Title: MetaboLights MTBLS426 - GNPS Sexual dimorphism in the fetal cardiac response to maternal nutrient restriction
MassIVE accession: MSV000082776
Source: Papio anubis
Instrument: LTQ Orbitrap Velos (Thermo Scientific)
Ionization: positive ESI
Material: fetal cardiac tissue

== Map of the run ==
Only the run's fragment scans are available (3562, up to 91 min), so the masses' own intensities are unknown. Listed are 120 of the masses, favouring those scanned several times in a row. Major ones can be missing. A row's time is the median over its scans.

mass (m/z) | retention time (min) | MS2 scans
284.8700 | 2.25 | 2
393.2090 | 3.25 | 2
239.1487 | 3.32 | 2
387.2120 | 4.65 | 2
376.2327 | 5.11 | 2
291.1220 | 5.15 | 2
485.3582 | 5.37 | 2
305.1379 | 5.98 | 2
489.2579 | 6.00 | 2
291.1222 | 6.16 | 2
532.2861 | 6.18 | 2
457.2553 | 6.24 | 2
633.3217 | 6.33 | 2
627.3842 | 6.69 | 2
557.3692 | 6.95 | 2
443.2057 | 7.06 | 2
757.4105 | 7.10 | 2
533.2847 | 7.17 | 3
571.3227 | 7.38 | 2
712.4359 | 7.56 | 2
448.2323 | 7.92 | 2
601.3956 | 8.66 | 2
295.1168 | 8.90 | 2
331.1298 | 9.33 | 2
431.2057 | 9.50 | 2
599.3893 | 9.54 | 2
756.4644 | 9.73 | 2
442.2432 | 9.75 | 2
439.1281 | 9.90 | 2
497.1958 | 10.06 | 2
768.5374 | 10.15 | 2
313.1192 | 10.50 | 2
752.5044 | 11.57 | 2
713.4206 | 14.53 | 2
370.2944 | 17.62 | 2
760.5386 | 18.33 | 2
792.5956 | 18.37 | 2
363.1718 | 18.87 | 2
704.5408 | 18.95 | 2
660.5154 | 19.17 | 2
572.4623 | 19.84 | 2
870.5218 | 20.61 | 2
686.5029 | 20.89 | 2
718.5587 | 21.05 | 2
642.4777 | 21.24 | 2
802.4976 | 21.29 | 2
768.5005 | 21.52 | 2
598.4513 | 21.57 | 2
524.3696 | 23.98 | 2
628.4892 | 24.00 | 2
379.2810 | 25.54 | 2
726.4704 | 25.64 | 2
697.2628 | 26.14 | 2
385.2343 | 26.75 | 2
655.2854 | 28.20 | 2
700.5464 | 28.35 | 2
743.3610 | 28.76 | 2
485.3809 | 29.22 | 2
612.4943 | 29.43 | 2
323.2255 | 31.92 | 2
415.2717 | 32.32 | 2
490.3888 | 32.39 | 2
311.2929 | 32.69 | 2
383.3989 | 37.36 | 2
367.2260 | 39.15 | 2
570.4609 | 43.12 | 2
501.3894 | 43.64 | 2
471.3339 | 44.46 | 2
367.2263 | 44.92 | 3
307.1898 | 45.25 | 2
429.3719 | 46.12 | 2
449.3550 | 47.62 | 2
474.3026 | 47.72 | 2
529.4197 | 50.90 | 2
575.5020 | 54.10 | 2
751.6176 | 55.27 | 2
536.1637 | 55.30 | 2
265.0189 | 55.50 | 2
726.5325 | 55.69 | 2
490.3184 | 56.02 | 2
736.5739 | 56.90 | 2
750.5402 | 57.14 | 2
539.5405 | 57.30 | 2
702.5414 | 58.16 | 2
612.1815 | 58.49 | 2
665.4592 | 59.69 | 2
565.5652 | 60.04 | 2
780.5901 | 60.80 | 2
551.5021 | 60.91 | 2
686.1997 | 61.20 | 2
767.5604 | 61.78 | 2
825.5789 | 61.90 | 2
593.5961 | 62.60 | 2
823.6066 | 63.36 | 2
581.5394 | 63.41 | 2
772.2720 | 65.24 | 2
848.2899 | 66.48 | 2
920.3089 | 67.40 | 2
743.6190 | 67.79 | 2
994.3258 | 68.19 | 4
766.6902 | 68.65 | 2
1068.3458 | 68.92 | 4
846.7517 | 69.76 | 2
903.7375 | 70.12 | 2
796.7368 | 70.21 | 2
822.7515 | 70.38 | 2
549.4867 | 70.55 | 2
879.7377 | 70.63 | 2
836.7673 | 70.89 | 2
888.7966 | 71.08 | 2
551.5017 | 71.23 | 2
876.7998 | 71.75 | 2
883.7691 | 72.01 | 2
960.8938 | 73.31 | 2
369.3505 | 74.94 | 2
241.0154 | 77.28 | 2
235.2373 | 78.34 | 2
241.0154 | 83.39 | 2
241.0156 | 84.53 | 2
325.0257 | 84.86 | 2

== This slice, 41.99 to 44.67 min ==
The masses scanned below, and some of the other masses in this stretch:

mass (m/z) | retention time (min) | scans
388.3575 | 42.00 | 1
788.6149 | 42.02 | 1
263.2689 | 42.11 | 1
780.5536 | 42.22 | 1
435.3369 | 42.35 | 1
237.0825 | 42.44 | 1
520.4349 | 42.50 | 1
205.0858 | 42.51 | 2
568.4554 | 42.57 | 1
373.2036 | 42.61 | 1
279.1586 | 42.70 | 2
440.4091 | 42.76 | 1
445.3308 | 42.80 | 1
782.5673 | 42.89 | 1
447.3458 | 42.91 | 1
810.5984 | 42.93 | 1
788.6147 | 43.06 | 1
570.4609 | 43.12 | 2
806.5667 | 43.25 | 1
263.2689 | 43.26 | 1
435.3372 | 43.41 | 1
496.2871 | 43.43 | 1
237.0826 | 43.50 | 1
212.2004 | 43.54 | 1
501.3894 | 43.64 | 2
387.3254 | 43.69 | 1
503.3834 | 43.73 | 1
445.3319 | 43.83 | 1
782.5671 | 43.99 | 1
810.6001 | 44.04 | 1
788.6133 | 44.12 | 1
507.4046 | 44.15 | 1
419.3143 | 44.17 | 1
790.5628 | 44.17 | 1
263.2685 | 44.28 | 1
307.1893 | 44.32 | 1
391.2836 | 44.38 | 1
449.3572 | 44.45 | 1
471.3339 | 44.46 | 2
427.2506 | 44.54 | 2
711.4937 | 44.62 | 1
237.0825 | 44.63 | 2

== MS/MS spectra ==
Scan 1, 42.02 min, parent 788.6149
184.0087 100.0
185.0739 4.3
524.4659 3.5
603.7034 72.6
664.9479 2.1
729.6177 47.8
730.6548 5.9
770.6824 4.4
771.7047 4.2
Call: Ion formula probably C44H87NO8P+.

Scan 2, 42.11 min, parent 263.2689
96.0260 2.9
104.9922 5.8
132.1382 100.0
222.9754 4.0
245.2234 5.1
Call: Ion formula C14H35N2O2+; adduct and structure open.

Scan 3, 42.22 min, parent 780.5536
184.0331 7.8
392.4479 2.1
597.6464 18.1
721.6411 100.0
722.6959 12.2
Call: Ion formula probably C44H79NO8P+. Some main peaks are unassigned, so the spectrum may be mixed.

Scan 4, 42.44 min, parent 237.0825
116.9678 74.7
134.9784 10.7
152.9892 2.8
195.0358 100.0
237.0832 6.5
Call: Likely inorganic or metal-containing ion.

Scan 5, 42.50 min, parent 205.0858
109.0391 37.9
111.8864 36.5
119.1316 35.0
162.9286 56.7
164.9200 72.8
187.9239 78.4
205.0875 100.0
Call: Likely inorganic or metal-containing ion.

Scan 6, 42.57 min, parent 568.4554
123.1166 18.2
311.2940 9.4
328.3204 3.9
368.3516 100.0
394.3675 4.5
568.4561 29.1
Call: Fragments: 394.3675 C25H48NO2+, 368.3516 C23H46NO2+, 311.2940 C20H39O2+, 123.1166 C9H15+. Ion formula probably C33H62NO6+.

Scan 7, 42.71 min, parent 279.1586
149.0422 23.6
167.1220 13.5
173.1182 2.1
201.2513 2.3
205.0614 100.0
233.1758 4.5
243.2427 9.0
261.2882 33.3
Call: Ion formula C16H23O4+; adduct and structure open. This scan alone may not settle the call. Some main peaks are unassigned, so the spectrum may be mixed.

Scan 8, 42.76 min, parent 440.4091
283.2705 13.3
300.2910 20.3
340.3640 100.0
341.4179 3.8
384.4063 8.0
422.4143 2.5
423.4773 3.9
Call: Ion formula probably C27H54NO3+. This scan alone may not settle the call. Some main peaks are unassigned, so the spectrum may be mixed.

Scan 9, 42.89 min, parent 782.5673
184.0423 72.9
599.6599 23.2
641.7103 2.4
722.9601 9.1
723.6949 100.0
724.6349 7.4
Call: Ion formula probably C44H81NO8P+. Some main peaks are unassigned, so the spectrum may be mixed.

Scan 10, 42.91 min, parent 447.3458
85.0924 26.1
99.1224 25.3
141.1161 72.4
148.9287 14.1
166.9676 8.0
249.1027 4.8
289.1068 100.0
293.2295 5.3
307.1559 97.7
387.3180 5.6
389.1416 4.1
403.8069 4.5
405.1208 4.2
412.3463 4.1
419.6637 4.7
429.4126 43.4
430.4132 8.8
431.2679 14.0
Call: Ion formula probably C28H47O4+. Some main peaks are unassigned, so the spectrum may be mixed.

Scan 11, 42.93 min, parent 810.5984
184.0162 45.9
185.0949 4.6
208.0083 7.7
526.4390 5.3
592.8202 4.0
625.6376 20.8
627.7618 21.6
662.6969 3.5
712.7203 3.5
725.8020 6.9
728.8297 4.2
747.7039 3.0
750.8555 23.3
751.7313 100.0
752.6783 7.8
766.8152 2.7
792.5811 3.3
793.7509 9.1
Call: Assigned product ions: 526.4390 C31H61NO3P+, 185.0949 C13H13O+, 184.0162 C7H7NO3P+. Ion formula probably C46H85NO8P+. Some main peaks are unassigned, so the spectrum may be mixed.

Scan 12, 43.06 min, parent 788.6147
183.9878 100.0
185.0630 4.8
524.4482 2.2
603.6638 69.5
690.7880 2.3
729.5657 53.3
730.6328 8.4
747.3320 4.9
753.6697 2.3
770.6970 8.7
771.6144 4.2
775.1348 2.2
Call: Ion formula probably C44H87NO8P+.

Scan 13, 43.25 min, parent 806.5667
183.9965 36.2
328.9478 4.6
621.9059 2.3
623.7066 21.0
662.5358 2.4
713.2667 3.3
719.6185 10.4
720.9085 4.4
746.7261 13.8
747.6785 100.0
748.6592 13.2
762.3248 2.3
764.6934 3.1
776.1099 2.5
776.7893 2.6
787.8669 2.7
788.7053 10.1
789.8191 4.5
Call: Ion formula probably C46H81NO8P+. Some main peaks are unassigned, so the spectrum may be mixed.

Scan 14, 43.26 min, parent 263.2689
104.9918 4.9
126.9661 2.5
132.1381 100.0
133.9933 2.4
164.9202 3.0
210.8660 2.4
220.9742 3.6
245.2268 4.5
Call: Ion formula probably C14H35N2O2+.

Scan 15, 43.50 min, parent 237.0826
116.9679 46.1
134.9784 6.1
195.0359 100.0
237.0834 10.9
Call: Likely inorganic or metal-containing ion.

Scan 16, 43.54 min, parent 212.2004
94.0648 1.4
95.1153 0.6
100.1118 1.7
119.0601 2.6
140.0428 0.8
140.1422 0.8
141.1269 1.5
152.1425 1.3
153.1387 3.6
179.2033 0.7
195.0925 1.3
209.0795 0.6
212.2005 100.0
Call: Ion formula probably C13H26NO+. This spectrum alone may not be enough to confirm it.

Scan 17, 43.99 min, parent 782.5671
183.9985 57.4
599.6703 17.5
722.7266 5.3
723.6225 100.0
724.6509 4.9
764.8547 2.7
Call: Ion formula probably C44H81NO8P+. Some main peaks are unassigned, so the spectrum may be mixed.

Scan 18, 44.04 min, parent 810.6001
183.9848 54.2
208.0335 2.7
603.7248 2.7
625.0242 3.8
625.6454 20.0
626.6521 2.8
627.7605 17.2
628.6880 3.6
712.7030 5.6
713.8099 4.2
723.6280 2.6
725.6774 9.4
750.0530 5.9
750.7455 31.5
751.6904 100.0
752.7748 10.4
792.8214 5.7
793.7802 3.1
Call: Ion formula probably C46H85NO8P+. Some main peaks are unassigned, so the spectrum may be mixed.

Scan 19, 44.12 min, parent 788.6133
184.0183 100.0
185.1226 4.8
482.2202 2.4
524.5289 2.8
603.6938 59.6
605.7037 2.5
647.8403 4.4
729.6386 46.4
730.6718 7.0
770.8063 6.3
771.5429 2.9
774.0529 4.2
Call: Ion formula probably C44H87NO8P+. Some main peaks are unassigned, so the spectrum may be mixed.

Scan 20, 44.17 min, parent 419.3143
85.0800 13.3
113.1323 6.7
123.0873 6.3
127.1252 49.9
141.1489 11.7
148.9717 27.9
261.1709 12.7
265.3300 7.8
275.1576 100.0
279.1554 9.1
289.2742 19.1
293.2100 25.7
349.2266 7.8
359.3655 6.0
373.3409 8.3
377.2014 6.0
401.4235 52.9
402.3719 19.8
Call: Assigned ions: 293.2100 C18H29O3+, 289.2742 C17H37O3+, 113.1323 C8H17+. Ion formula probably C26H43O4+. Some main peaks are unassigned, so the spectrum may be mixed.

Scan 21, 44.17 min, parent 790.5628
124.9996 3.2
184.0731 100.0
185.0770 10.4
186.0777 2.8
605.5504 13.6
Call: Peaks explained: 605.5504 C39H73O4+, 184.0731 C5H15NO4P+. Likely formula C42H80NO10P ([M+H]+, ion C42H81NO10P+). Class: Glycerophospholipids.

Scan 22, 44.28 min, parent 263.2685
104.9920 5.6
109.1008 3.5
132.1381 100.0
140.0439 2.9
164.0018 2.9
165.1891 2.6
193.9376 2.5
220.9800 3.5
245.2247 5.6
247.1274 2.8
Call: Ion formula probably C14H35N2O2+.

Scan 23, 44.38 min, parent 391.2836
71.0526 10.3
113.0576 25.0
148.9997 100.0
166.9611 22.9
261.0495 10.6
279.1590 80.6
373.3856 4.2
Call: Likely formula C24H38O4 ([M+H]+, ion C24H39O4+). Some main peaks are unassigned, so the spectrum may be mixed.

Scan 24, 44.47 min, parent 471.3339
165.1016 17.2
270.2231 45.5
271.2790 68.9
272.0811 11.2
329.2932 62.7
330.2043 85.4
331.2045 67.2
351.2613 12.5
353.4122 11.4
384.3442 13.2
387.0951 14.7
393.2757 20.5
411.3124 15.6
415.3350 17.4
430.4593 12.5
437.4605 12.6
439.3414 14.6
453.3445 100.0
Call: Mass differences fit C2H4O2 to 411.3124.

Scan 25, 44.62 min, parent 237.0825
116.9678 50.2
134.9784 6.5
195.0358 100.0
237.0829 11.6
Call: Likely inorganic or metal-containing ion.

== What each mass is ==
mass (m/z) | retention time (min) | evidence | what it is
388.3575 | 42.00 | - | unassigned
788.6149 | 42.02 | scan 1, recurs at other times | tentatively C44H87NO8P+ (perhaps background, or a peak's tail)
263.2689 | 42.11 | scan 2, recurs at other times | C14H35N2O2+ (perhaps background, or a peak's tail)
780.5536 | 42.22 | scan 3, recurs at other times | tentatively C44H79NO8P+ (the spectrum may be mixed) (perhaps background, or a peak's tail)
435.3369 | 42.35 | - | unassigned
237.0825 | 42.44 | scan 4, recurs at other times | probably an inorganic or metal-containing ion (perhaps background, or a peak's tail)
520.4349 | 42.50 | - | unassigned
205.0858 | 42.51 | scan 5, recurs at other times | probably an inorganic or metal-containing ion (perhaps background, or a peak's tail)
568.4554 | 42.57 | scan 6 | tentatively C33H62NO6+
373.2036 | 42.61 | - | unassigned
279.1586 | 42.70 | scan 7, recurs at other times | probably C16H23O4+ (the spectrum may be mixed) (perhaps background, or a peak's tail)
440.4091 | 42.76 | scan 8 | tentatively C27H54NO3+ (the spectrum may be mixed)
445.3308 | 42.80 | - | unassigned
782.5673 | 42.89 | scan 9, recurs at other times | tentatively C44H81NO8P+ (the spectrum may be mixed) (perhaps background, or a peak's tail)
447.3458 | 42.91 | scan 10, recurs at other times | tentatively C28H47O4+ (the spectrum may be mixed) (perhaps background, or a peak's tail)
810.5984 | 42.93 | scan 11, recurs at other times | tentatively C46H85NO8P+ (the spectrum may be mixed) (perhaps background, or a peak's tail)
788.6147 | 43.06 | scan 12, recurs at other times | tentatively C44H87NO8P+ (perhaps background, or a peak's tail)
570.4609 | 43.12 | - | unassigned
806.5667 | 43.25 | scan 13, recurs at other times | tentatively C46H81NO8P+ (the spectrum may be mixed) (perhaps background, or a peak's tail)
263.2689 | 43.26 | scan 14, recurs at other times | tentatively C14H35N2O2+ (perhaps background, or a peak's tail)
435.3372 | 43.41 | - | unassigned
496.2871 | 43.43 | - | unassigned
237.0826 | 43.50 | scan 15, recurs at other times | probably an inorganic or metal-containing ion (perhaps background, or a peak's tail)
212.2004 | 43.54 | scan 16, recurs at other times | tentatively C13H26NO+ (perhaps background, or a peak's tail)
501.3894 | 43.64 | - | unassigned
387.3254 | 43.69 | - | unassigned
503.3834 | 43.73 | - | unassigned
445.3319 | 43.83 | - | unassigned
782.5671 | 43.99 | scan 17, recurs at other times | tentatively C44H81NO8P+ (the spectrum may be mixed) (perhaps background, or a peak's tail)
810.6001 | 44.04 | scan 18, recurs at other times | tentatively C46H85NO8P+ (the spectrum may be mixed) (perhaps background, or a peak's tail)
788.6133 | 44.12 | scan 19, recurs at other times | tentatively C44H87NO8P+ (the spectrum may be mixed) (perhaps background, or a peak's tail)
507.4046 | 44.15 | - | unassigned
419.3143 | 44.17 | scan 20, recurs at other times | tentatively C26H43O4+ (the spectrum may be mixed) (perhaps background, or a peak's tail)
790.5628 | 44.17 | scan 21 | probably C42H80NO10P [M+H]+
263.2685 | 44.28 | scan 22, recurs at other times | tentatively C14H35N2O2+ (perhaps background, or a peak's tail)
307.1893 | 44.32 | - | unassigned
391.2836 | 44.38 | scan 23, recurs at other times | probably C24H38O4 [M+H]+ (the spectrum may be mixed) (perhaps background, or a peak's tail)
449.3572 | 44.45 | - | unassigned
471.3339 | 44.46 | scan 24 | unassigned
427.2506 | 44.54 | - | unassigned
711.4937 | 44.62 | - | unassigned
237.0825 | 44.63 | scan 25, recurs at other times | probably an inorganic or metal-containing ion (perhaps background, or a peak's tail)